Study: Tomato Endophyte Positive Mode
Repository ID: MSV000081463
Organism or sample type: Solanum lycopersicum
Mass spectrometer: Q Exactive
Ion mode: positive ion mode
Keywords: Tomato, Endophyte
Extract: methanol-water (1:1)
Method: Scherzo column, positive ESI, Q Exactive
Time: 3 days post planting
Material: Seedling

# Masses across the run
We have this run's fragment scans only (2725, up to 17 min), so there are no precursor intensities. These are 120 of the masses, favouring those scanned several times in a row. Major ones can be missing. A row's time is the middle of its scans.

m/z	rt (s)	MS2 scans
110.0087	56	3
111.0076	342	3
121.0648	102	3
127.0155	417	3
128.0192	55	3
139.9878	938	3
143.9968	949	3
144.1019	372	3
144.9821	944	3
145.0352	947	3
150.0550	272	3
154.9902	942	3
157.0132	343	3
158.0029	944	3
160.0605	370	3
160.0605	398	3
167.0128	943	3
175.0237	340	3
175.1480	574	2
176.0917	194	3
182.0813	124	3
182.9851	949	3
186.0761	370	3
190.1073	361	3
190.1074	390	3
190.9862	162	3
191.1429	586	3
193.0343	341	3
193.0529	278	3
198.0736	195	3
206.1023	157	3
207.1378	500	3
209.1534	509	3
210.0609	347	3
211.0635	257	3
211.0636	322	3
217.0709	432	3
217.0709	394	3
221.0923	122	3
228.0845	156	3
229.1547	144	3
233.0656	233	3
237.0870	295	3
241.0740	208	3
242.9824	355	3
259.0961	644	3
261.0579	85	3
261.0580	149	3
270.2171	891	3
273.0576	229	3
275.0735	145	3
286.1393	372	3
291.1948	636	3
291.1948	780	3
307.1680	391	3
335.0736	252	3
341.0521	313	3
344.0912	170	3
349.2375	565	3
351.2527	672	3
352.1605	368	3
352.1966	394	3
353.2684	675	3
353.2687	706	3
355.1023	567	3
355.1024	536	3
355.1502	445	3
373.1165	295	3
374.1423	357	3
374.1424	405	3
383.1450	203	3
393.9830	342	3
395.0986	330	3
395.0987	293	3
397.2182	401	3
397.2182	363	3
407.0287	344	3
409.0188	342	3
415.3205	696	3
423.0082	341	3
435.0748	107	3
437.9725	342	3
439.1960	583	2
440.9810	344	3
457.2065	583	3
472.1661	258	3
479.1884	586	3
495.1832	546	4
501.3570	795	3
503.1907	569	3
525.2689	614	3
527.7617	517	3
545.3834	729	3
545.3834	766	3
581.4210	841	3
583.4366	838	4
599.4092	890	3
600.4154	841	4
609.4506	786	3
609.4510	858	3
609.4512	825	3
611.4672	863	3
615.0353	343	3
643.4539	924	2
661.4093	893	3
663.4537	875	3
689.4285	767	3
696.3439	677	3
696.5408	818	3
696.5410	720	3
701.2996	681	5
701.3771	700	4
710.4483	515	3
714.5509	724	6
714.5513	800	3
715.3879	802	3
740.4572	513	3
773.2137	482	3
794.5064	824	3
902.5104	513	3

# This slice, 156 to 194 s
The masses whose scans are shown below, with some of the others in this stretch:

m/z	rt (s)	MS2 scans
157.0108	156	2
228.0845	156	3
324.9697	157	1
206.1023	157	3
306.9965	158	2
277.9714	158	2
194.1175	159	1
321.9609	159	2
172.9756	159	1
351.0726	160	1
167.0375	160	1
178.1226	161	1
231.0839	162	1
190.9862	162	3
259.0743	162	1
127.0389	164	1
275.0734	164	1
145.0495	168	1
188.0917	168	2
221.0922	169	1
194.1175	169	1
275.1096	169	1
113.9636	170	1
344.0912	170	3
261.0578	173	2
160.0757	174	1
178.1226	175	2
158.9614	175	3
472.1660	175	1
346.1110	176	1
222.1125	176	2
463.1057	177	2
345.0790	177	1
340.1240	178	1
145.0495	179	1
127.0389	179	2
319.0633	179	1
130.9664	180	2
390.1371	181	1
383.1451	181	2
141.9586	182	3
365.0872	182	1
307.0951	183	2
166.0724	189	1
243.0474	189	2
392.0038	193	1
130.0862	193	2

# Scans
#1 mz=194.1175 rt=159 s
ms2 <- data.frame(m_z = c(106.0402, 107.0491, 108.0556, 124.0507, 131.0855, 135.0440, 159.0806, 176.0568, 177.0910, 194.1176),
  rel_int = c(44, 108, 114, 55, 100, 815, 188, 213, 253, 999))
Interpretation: Composition C11H16NO2+; not identified further. (p = 0.99).
Fragment ions: 194.1176 precursor; 177.0910 C11H13O2+ (loss of NH3); 159.0806 C11H11O+ (loss of H2O + NH3); 135.0440 C8H7O2+ (loss of C3H9N); 131.0855 C10H11+ (loss of CH5NO2); 107.0491 C7H7O+ (loss of C4H9NO)

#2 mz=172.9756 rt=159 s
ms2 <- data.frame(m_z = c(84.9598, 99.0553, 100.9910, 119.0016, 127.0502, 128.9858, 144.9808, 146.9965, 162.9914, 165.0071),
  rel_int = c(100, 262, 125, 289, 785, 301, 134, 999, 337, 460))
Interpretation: Likely calcium adduct ion: CaC4H5O5+. (p = 0.86)

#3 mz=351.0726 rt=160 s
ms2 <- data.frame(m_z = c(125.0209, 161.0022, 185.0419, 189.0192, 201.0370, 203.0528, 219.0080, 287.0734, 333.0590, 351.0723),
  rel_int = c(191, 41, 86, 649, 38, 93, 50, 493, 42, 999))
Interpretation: Ion formula probably C11H20NaO9S+. (p = 0.70).
Structure candidates for C11H20O9S [M+Na]+, most likely first: C[S+]([O-])CCC(OC1OC(CO)C(O)C(O)C1O)C(=O)O (in silico) 11%; not listed 89%
Fragment ions: 351.0723 precursor; 287.0734 C10H16NaO8+ (loss of CH4OS); 203.0528 C6H12NaO6+; 201.0370 C6H10NaO6+; 189.0192 C5H10NaO4S+; 185.0419 C6H10NaO5+; 125.0209 C4H6NaO3+

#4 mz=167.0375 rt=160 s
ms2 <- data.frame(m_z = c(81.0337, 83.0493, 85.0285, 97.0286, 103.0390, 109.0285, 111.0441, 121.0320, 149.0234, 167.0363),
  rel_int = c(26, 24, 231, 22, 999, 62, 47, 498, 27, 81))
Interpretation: Losses from the precursor: CH2O2 to 121.0320. Formula candidates: C5H11O4S+, score 0.81. Top candidate: [M+H]+ of C5H10O4S. Under C5H11O4S+: fragment formulas: 121.0320 C4H9O2S+, 103.0390 C4H7O3+, 85.0285 C4H5O2+. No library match.

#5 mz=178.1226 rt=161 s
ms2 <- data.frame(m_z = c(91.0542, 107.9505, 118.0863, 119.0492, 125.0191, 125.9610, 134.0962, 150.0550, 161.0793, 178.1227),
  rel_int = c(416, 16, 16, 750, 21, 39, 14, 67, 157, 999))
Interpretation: Composition C11H16NO+; not identified further. (p = 1.00).
Structure candidates for C11H16NO [M]+, most likely first: [(E)-2-(4-hydroxyphenyl)ethenyl]-trimethylazanium, C[N+](C)(C)C=Cc1ccc(O)cc1 12%; trimethyl(phenacyl)azanium, C[N+](C)(C)CC(=O)c1ccccc1 10%; trimethyl-(4-methylbenzoyl)azanium, Cc1ccc(C(=O)[N+](C)(C)C)cc1 6%; (2-formylphenyl)methyl-trimethylazanium, C[N+](C)(C)Cc1ccccc1C=O 5%; not listed 67%
Fragment ions: 178.1227 precursor; 119.0492 C8H7O+ (loss of C3H9N); 91.0542 C7H7+ (loss of C4H9NO)

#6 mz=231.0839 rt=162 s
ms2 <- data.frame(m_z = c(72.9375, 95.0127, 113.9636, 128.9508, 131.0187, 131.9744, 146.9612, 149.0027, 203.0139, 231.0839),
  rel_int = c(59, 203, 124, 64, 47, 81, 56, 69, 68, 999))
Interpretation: Ion formula probably C8H16NaO6+. Another ion of the same compound would help confirm this.

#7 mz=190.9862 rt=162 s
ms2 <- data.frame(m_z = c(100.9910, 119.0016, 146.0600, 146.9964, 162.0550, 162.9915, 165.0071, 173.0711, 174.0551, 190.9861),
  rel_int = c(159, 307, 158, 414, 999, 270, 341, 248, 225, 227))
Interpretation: Likely calcium adduct ion: CaC4H7O6+. A better scan would help confirm this. (p = 0.94)

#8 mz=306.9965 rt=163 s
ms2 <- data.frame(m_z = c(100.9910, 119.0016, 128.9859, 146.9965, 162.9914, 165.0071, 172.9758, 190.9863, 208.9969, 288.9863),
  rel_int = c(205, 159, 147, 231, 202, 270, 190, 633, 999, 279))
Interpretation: Likely calcium adduct ion: CaC8H11O10+. (p = 0.92)

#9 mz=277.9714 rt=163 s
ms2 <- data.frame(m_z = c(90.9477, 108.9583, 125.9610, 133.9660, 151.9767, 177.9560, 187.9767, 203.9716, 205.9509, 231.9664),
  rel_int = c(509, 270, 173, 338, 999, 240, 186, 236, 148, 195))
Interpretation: Likely inorganic or metal-containing ion. (p = 0.80)

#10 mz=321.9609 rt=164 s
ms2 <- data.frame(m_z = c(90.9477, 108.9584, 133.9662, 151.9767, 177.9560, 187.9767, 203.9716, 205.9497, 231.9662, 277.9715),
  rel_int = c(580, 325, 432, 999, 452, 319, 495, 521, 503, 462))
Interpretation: Likely inorganic or metal-containing ion. (p = 0.80)

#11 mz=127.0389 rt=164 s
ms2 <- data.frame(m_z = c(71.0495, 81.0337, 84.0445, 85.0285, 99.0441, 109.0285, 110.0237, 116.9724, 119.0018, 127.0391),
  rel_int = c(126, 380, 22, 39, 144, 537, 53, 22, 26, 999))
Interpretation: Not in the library, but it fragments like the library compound (Cc1cc(O)c(C)o1) offset by +13.9793 = +O -H2. 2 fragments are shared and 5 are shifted. That gives C6H6O3 ([M+H]+). The scaffold is a hypothesis.
Fragment ions: 127.0391 precursor; 109.0285 C6H5O2+ (loss of H2O); 99.0441 C5H7O2+ (loss of CO); 85.0285 C4H5O2+ (loss of C2H2O); 81.0337 C5H5O+ (loss of CH2O2); 71.0495 C4H7O+ (loss of C2O2)

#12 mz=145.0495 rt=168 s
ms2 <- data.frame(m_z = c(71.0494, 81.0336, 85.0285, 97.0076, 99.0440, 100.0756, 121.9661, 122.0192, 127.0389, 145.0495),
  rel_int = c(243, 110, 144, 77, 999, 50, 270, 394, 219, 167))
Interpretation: Composition C6H9O4+; not identified further. (p = 1.00).
Fragment ions: 145.0495 precursor; 127.0389 C6H7O3+ (loss of H2O); 99.0440 C5H7O2+ (loss of CH2O2); 85.0285 C4H5O2+ (loss of C2H4O2); 81.0336 C5H5O+ (loss of CH2O2 + H2O); 71.0494 C4H7O+ (loss of C2H2O3)

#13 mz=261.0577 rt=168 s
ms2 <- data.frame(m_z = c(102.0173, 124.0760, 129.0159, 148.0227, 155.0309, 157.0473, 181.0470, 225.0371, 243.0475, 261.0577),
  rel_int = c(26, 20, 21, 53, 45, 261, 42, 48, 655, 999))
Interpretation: C8H14NaO8+; most likely C8H14O8 as [M+Na]+. No structure assigned. (p = 0.98).
Structure candidates for C8H14O8 [M+Na]+, most likely first: 3-Deoxy-manno-oct-2-ulosonic acid, O=C(O)C1(O)CC(O)C(O)C(C(O)CO)O1 29%; O=C(O)C1(O)CC(O)C(C(O)C(O)CO)O1 4%; CC(O)C(O)C(O)C(O)C(O)C(=O)C(=O)O (in silico) 3%; not listed 64%
Fragment ions: 261.0577 precursor; 243.0475 C8H12NaO7+ (loss of H2O); 181.0470 C7H10NaO4+ (loss of CH4O4); 157.0473 C5H10NaO4+; 155.0309 C5H8NaO4+

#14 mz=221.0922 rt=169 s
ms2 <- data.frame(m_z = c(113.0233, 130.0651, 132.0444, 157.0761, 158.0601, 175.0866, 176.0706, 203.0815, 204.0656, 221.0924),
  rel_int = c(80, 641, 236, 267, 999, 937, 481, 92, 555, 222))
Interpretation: [M+H]+ of C11H12N2O3; best candidate, uncertain: Oxindolylalanine, NC(CC1C(=O)Nc2ccccc21)C(=O)O. (p = 0.59).
Structure candidates for C11H12N2O3 [M+H]+, most likely first: Oxindolylalanine, NC(CC1C(=O)Nc2ccccc21)C(=O)O 59%; 2-amino-3-(5-hydroxy-1H-indol-4-yl)propanoic acid, NC(Cc1c(O)ccc2[nH]ccc12)C(=O)O 4%; 3-(4-oxo-2,3-dihydro-1H-quinazolin-2-yl)propanoic acid, O=C(O)CCC1NC(=O)c2ccccc2N1 3%; not listed 34%
Fragment ions: 221.0924 precursor; 204.0656 C11H10NO3+ (loss of NH3); 203.0815 C11H11N2O2+ (loss of H2O); 176.0706 C10H10NO2+ (loss of CH3NO); 175.0866 C10H11N2O+ (loss of CH2O2); 158.0601 C10H8NO+ (loss of CH5NO2); 157.0761 C10H9N2+ (loss of CH2O2 + H2O); 132.0444 C8H6NO+ (loss of C3H7NO2); 130.0651 C9H8N+ (loss of C2H5NO3); 113.0233 C5H5O3+

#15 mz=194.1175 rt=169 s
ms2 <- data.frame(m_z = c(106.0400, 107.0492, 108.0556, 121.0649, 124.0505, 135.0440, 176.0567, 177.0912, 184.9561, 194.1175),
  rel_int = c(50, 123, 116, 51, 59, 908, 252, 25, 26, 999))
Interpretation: Ion formula probably C11H16NO2+. (p = 0.79).
Fragment ions: 194.1175 precursor; 135.0440 C8H7O2+ (loss of C3H9N); 121.0649 C8H9O+ (loss of C3H7NO); 107.0492 C7H7O+ (loss of C4H9NO)

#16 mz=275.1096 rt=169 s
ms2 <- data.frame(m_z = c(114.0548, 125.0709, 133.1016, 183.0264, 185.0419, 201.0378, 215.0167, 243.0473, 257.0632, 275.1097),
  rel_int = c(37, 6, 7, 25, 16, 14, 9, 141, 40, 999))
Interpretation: Composition C10H20NaO7+; not identified further. A better scan would help confirm this.

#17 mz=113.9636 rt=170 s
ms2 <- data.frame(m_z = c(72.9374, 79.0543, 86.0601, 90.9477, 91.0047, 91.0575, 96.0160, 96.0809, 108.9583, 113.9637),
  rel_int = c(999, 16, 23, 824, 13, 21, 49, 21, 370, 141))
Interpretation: Likely iron adduct ion: FeC2H4NO+. (p = 0.97)

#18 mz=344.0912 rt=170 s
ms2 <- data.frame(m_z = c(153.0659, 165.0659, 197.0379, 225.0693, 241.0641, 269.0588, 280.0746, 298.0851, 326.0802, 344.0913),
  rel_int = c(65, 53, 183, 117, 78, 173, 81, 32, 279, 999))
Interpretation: C13H18N3O6S+; most likely C13H17N3O6S as [M+H]+. No structure assigned. (p = 0.72).
Fragment ions: 344.0913 precursor; 326.0802 C13H16N3O5S+ (loss of H2O); 298.0851 C12H16N3O4S+ (loss of CH2O2); 280.0746 C12H14N3O3S+ (loss of CH2O2 + H2O); 269.0588 C11H13N2O4S+ (loss of C2H5NO2); 241.0641 C10H13N2O3S+; 225.0693 C10H13N2O2S+; 197.0379 C8H9N2O2S+; 165.0659 C8H9N2O2+; 153.0659 C7H9N2O2+

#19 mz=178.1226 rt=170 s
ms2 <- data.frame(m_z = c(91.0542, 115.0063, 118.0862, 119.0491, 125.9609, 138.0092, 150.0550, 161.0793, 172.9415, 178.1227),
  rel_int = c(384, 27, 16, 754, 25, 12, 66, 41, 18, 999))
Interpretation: Composition C11H16NO+; not identified further. (p = 1.00).
Structure candidates for C11H16NO [M]+, most likely first: [(E)-2-(4-hydroxyphenyl)ethenyl]-trimethylazanium, C[N+](C)(C)C=Cc1ccc(O)cc1 12%; trimethyl(phenacyl)azanium, C[N+](C)(C)CC(=O)c1ccccc1 10%; trimethyl-(4-methylbenzoyl)azanium, Cc1ccc(C(=O)[N+](C)(C)C)cc1 6%; (2-formylphenyl)methyl-trimethylazanium, C[N+](C)(C)Cc1ccccc1C=O 5%; not listed 67%
Fragment ions: 178.1227 precursor; 119.0491 C8H7O+ (loss of C3H9N); 91.0542 C7H7+ (loss of C4H9NO)

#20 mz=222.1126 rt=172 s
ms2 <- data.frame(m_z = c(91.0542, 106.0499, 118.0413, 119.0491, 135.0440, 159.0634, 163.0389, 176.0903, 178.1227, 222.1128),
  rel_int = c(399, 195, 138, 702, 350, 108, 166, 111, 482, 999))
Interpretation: Composition C12H16NO3+; not identified further. (p = 1.00).
Fragment ions: 222.1128 precursor; 178.1227 C11H16NO+ (loss of CO2); 163.0389 C9H7O3+ (loss of C3H9N); 135.0440 C8H7O2+ (loss of C4H9NO); 119.0491 C8H7O+; 118.0413 C8H6O+•; 106.0499 C3H8NO3+; 91.0542 C7H7+

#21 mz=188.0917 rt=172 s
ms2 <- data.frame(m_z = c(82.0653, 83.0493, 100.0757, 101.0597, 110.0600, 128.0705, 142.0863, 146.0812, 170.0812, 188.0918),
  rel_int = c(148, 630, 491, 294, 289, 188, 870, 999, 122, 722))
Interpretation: Composition C8H14NO4+; not identified further. (p = 0.99).
Fragment ions: 188.0918 precursor; 170.0812 C8H12NO3+ (loss of H2O); 146.0812 C6H12NO3+ (loss of C2H2O); 142.0863 C7H12NO2+ (loss of CH2O2); 128.0705 C6H10NO2+ (loss of C2H4O2); 110.0600 C6H8NO+ (loss of C2H6O3); 101.0597 C5H9O2+ (loss of C3H5NO2); 100.0757 C5H10NO+ (loss of C3H4O3); 83.0493 C5H7O+; 82.0653 C5H8N+

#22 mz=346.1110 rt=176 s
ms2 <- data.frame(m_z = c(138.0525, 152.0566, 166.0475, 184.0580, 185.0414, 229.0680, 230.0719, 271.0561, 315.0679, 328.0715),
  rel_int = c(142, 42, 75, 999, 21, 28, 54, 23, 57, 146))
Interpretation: Losses from the precursor: C6H10O5 to 184.0580. Formula candidates: C12H21NNaO9+, score 0.35. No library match.

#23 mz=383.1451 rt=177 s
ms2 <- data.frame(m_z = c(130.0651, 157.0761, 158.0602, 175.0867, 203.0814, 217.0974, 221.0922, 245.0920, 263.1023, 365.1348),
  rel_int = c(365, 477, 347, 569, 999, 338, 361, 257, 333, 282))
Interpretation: C17H23N2O8+; most likely C17H22N2O8 as [M+H]+. No structure assigned. (p = 0.93).
Fragment ions: 365.1348 C17H21N2O7+ (loss of H2O); 263.1023 C13H15N2O4+; 245.0920 C13H13N2O3+; 221.0922 C11H13N2O3+; 217.0974 C12H13N2O2+; 203.0814 C11H11N2O2+; 175.0867 C10H11N2O+; 158.0602 C10H8NO+; 157.0761 C10H9N2+; 130.0651 C9H8N+

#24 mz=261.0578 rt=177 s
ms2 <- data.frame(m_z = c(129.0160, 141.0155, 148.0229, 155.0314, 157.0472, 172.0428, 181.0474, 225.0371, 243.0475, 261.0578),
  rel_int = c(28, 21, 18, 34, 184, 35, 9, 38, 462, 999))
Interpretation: C8H14NaO8+; most likely C8H14O8 as [M+Na]+. No structure assigned. (p = 0.97).
Structure candidates for C8H14O8 [M+Na]+, most likely first: 3-Deoxy-manno-oct-2-ulosonic acid, O=C(O)C1(O)CC(O)C(O)C(C(O)CO)O1 29%; O=C(O)C1(O)CC(O)C(C(O)C(O)CO)O1 4%; CC(O)C(O)C(O)C(O)C(O)C(=O)C(=O)O (in silico) 3%; not listed 64%
Fragment ions: 261.0578 precursor; 243.0475 C8H12NaO7+ (loss of H2O); 157.0472 C5H10NaO4+; 155.0314 C5H8NaO4+; 141.0155 C4H6NaO4+; 129.0160 C3H6NaO4+

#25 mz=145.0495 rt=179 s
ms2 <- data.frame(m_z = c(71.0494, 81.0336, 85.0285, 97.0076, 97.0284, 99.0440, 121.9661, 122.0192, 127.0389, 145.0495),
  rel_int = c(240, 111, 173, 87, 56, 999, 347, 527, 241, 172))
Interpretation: Composition C6H9O4+; not identified further. (p = 1.00).
Fragment ions: 145.0495 precursor; 127.0389 C6H7O3+ (loss of H2O); 99.0440 C5H7O2+ (loss of CH2O2); 97.0284 C5H5O2+ (loss of CH4O2); 85.0285 C4H5O2+ (loss of C2H4O2); 81.0336 C5H5O+ (loss of CH2O2 + H2O); 71.0494 C4H7O+ (loss of C2H2O3)

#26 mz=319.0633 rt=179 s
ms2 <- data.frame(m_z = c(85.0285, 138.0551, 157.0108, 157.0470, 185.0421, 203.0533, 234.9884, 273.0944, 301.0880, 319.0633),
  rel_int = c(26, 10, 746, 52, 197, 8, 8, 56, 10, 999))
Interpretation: Losses from the precursor: C6H10O5 to 157.0108. Formula candidates: C10H16NaO10+, score 0.72. Top candidate: [M+Na]+ of C10H16O10. Under C10H16NaO10+: assigned ions: 185.0421 C6H10NaO5+, 157.0470 C5H10NaO4+, 157.0108 C4H6NaO5+. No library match.

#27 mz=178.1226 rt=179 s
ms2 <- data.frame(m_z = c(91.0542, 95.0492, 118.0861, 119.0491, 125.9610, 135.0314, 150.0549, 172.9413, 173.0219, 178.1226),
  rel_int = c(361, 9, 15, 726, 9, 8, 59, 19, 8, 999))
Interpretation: Composition C11H16NO+; not identified further. (p = 1.00).
Structure candidates for C11H16NO [M]+, most likely first: [(E)-2-(4-hydroxyphenyl)ethenyl]-trimethylazanium, C[N+](C)(C)C=Cc1ccc(O)cc1 12%; trimethyl(phenacyl)azanium, C[N+](C)(C)CC(=O)c1ccccc1 10%; trimethyl-(4-methylbenzoyl)azanium, Cc1ccc(C(=O)[N+](C)(C)C)cc1 6%; (2-formylphenyl)methyl-trimethylazanium, C[N+](C)(C)Cc1ccccc1C=O 5%; not listed 67%
Fragment ions: 178.1226 precursor; 119.0491 C8H7O+ (loss of C3H9N); 91.0542 C7H7+ (loss of C4H9NO)

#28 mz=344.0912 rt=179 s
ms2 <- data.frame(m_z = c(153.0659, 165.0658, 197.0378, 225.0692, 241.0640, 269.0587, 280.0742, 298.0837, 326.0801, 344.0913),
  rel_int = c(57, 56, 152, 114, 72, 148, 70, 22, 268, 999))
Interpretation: C13H18N3O6S+; most likely C13H17N3O6S as [M+H]+. No structure assigned. (p = 0.72).
Fragment ions: 344.0913 precursor; 326.0801 C13H16N3O5S+ (loss of H2O); 280.0742 C12H14N3O3S+ (loss of CH2O2 + H2O); 269.0587 C11H13N2O4S+ (loss of C2H5NO2); 241.0640 C10H13N2O3S+; 225.0692 C10H13N2O2S+; 197.0378 C8H9N2O2S+; 165.0658 C8H9N2O2+; 153.0659 C7H9N2O2+

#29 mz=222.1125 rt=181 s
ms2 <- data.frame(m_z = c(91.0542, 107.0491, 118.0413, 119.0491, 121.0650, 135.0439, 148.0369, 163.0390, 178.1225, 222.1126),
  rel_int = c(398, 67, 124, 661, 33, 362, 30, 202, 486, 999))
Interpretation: Composition C12H16NO3+; not identified further. (p = 1.00).
Fragment ions: 222.1126 precursor; 178.1225 C11H16NO+ (loss of CO2); 163.0390 C9H7O3+ (loss of C3H9N); 135.0439 C8H7O2+ (loss of C4H9NO); 121.0650 C8H9O+; 119.0491 C8H7O+; 118.0413 C8H6O+•; 107.0491 C7H7O+; 91.0542 C7H7+

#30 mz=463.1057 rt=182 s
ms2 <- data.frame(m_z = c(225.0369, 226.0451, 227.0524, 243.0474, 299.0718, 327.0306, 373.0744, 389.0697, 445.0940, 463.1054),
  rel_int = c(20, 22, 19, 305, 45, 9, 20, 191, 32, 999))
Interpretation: Ion formula probably C16H24NaO14+. (p = 0.81).
Fragment ions: 463.1054 precursor; 445.0940 C16H22NaO13+ (loss of H2O); 373.0744 C13H18NaO11+ (loss of C3H6O3); 243.0474 C8H12NaO7+; 227.0524 C8H12NaO6+; 225.0369 C8H10NaO6+

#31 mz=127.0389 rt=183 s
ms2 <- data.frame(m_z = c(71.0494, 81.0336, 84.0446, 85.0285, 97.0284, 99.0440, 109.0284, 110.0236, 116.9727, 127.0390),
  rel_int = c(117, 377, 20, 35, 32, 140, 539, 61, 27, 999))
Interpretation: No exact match. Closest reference: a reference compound, Cc1cc(O)c(C)o1 ([M+H]+ 113.0597), shifted by +13.9793 (+O -H2). (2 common, 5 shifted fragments) Ion C6H7O3+, neutral C6H6O3. Treat the relationship as a lead only.
Fragment ions: 127.0390 precursor; 109.0284 C6H5O2+ (loss of H2O); 99.0440 C5H7O2+ (loss of CO); 85.0285 C4H5O2+ (loss of C2H2O); 81.0336 C5H5O+ (loss of CH2O2); 71.0494 C4H7O+ (loss of C2O2)

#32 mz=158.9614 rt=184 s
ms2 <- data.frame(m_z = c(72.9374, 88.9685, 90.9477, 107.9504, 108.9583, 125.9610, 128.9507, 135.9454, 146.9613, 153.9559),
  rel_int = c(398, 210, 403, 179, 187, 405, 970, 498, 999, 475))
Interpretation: Likely salt cluster ion. (p = 0.80)

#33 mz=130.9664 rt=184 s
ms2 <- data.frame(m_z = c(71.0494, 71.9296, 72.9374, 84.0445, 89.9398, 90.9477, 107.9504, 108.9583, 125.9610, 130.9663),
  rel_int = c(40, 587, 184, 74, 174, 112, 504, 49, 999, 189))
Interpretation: Likely inorganic or metal-containing ion. (p = 0.80)

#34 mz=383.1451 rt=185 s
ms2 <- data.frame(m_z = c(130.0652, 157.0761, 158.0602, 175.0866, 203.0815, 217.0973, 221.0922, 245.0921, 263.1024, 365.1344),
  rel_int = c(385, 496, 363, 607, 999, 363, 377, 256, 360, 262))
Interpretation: C17H23N2O8+; most likely C17H22N2O8 as [M+H]+. No structure assigned. (p = 0.93).
Fragment ions: 365.1344 C17H21N2O7+ (loss of H2O); 263.1024 C13H15N2O4+; 245.0921 C13H13N2O3+; 221.0922 C11H13N2O3+; 217.0973 C12H13N2O2+; 203.0815 C11H11N2O2+; 175.0866 C10H11N2O+; 158.0602 C10H8NO+; 157.0761 C10H9N2+; 130.0652 C9H8N+

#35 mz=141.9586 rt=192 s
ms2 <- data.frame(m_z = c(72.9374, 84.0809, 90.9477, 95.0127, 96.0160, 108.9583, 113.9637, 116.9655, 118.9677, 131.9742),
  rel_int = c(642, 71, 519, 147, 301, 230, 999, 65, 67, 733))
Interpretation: Likely inorganic or metal-containing ion. (p = 0.80)

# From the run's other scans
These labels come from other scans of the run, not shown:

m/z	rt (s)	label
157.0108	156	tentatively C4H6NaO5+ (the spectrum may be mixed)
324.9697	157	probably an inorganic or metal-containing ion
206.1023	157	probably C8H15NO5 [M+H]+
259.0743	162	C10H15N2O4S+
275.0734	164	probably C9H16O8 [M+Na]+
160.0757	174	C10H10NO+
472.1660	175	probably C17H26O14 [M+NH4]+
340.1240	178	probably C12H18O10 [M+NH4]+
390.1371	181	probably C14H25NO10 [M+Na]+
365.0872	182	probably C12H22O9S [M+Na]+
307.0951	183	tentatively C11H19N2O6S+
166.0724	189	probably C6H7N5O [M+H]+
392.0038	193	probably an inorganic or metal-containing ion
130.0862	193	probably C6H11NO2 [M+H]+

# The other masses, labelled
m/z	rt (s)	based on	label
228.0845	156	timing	probably [M+Na]+ of the molecule that gives 206.1023 (C8H15NO5)
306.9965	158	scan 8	probably a calcium adduct ion
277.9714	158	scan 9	probably an inorganic or metal-containing ion
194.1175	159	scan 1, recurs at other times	C11H16NO2+ (perhaps background, or a peak's tail)
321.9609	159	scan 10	probably an inorganic or metal-containing ion
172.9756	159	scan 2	probably a calcium adduct ion
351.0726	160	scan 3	tentatively C11H20NaO9S+
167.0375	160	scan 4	unassigned
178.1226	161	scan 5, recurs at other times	C11H16NO+ (perhaps background, or a peak's tail)
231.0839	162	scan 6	tentatively C8H16NaO6+
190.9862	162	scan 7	probably a calcium adduct ion
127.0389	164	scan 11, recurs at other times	probably C6H6O3 [M+H]+ (perhaps background, or a peak's tail)
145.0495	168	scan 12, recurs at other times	C6H9O4+ (perhaps background, or a peak's tail)
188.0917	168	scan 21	C8H14NO4+
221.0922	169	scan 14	tentatively Oxindolylalanine, C11H12N2O3 [M+H]+
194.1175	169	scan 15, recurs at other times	tentatively C11H16NO2+ (perhaps background, or a peak's tail)
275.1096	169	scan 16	probably C10H20NaO7+
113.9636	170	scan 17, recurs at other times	probably an iron adduct ion (perhaps background, or a peak's tail)
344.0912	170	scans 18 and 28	probably C13H17N3O6S [M+H]+
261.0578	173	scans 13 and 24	probably C8H14O8 [M+Na]+
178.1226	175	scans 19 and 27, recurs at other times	C11H16NO+ (perhaps background, or a peak's tail)
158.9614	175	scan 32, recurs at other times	probably a salt cluster ion (perhaps background, or a peak's tail)
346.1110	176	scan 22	unassigned
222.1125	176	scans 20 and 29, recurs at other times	C12H16NO3+ (perhaps background, or a peak's tail)
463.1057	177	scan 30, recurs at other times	tentatively C16H24NaO14+ (perhaps background, or a peak's tail)
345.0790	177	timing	probably [M+Na]+ of the molecule that gives 340.1240 (C12H18O10)
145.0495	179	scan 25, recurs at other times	C6H9O4+ (perhaps background, or a peak's tail)
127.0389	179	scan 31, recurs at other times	probably C6H6O3 [M+H]+ (perhaps background, or a peak's tail)
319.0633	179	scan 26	unassigned
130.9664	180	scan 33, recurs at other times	probably an inorganic or metal-containing ion (perhaps background, or a peak's tail)
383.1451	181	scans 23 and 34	probably C17H22N2O8 [M+H]+
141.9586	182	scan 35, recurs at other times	probably an inorganic or metal-containing ion (perhaps background, or a peak's tail)
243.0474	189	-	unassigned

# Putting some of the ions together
- At 157 s, 2 masses probably come from one molecule, C8H15NO5: 206.1023 [M+H]+ and 228.0845 [M+Na]+.
- At 178 s, 2 masses probably come from one molecule, C12H18O10: 340.1240 [M+NH4]+ and 345.0790 [M+Na]+.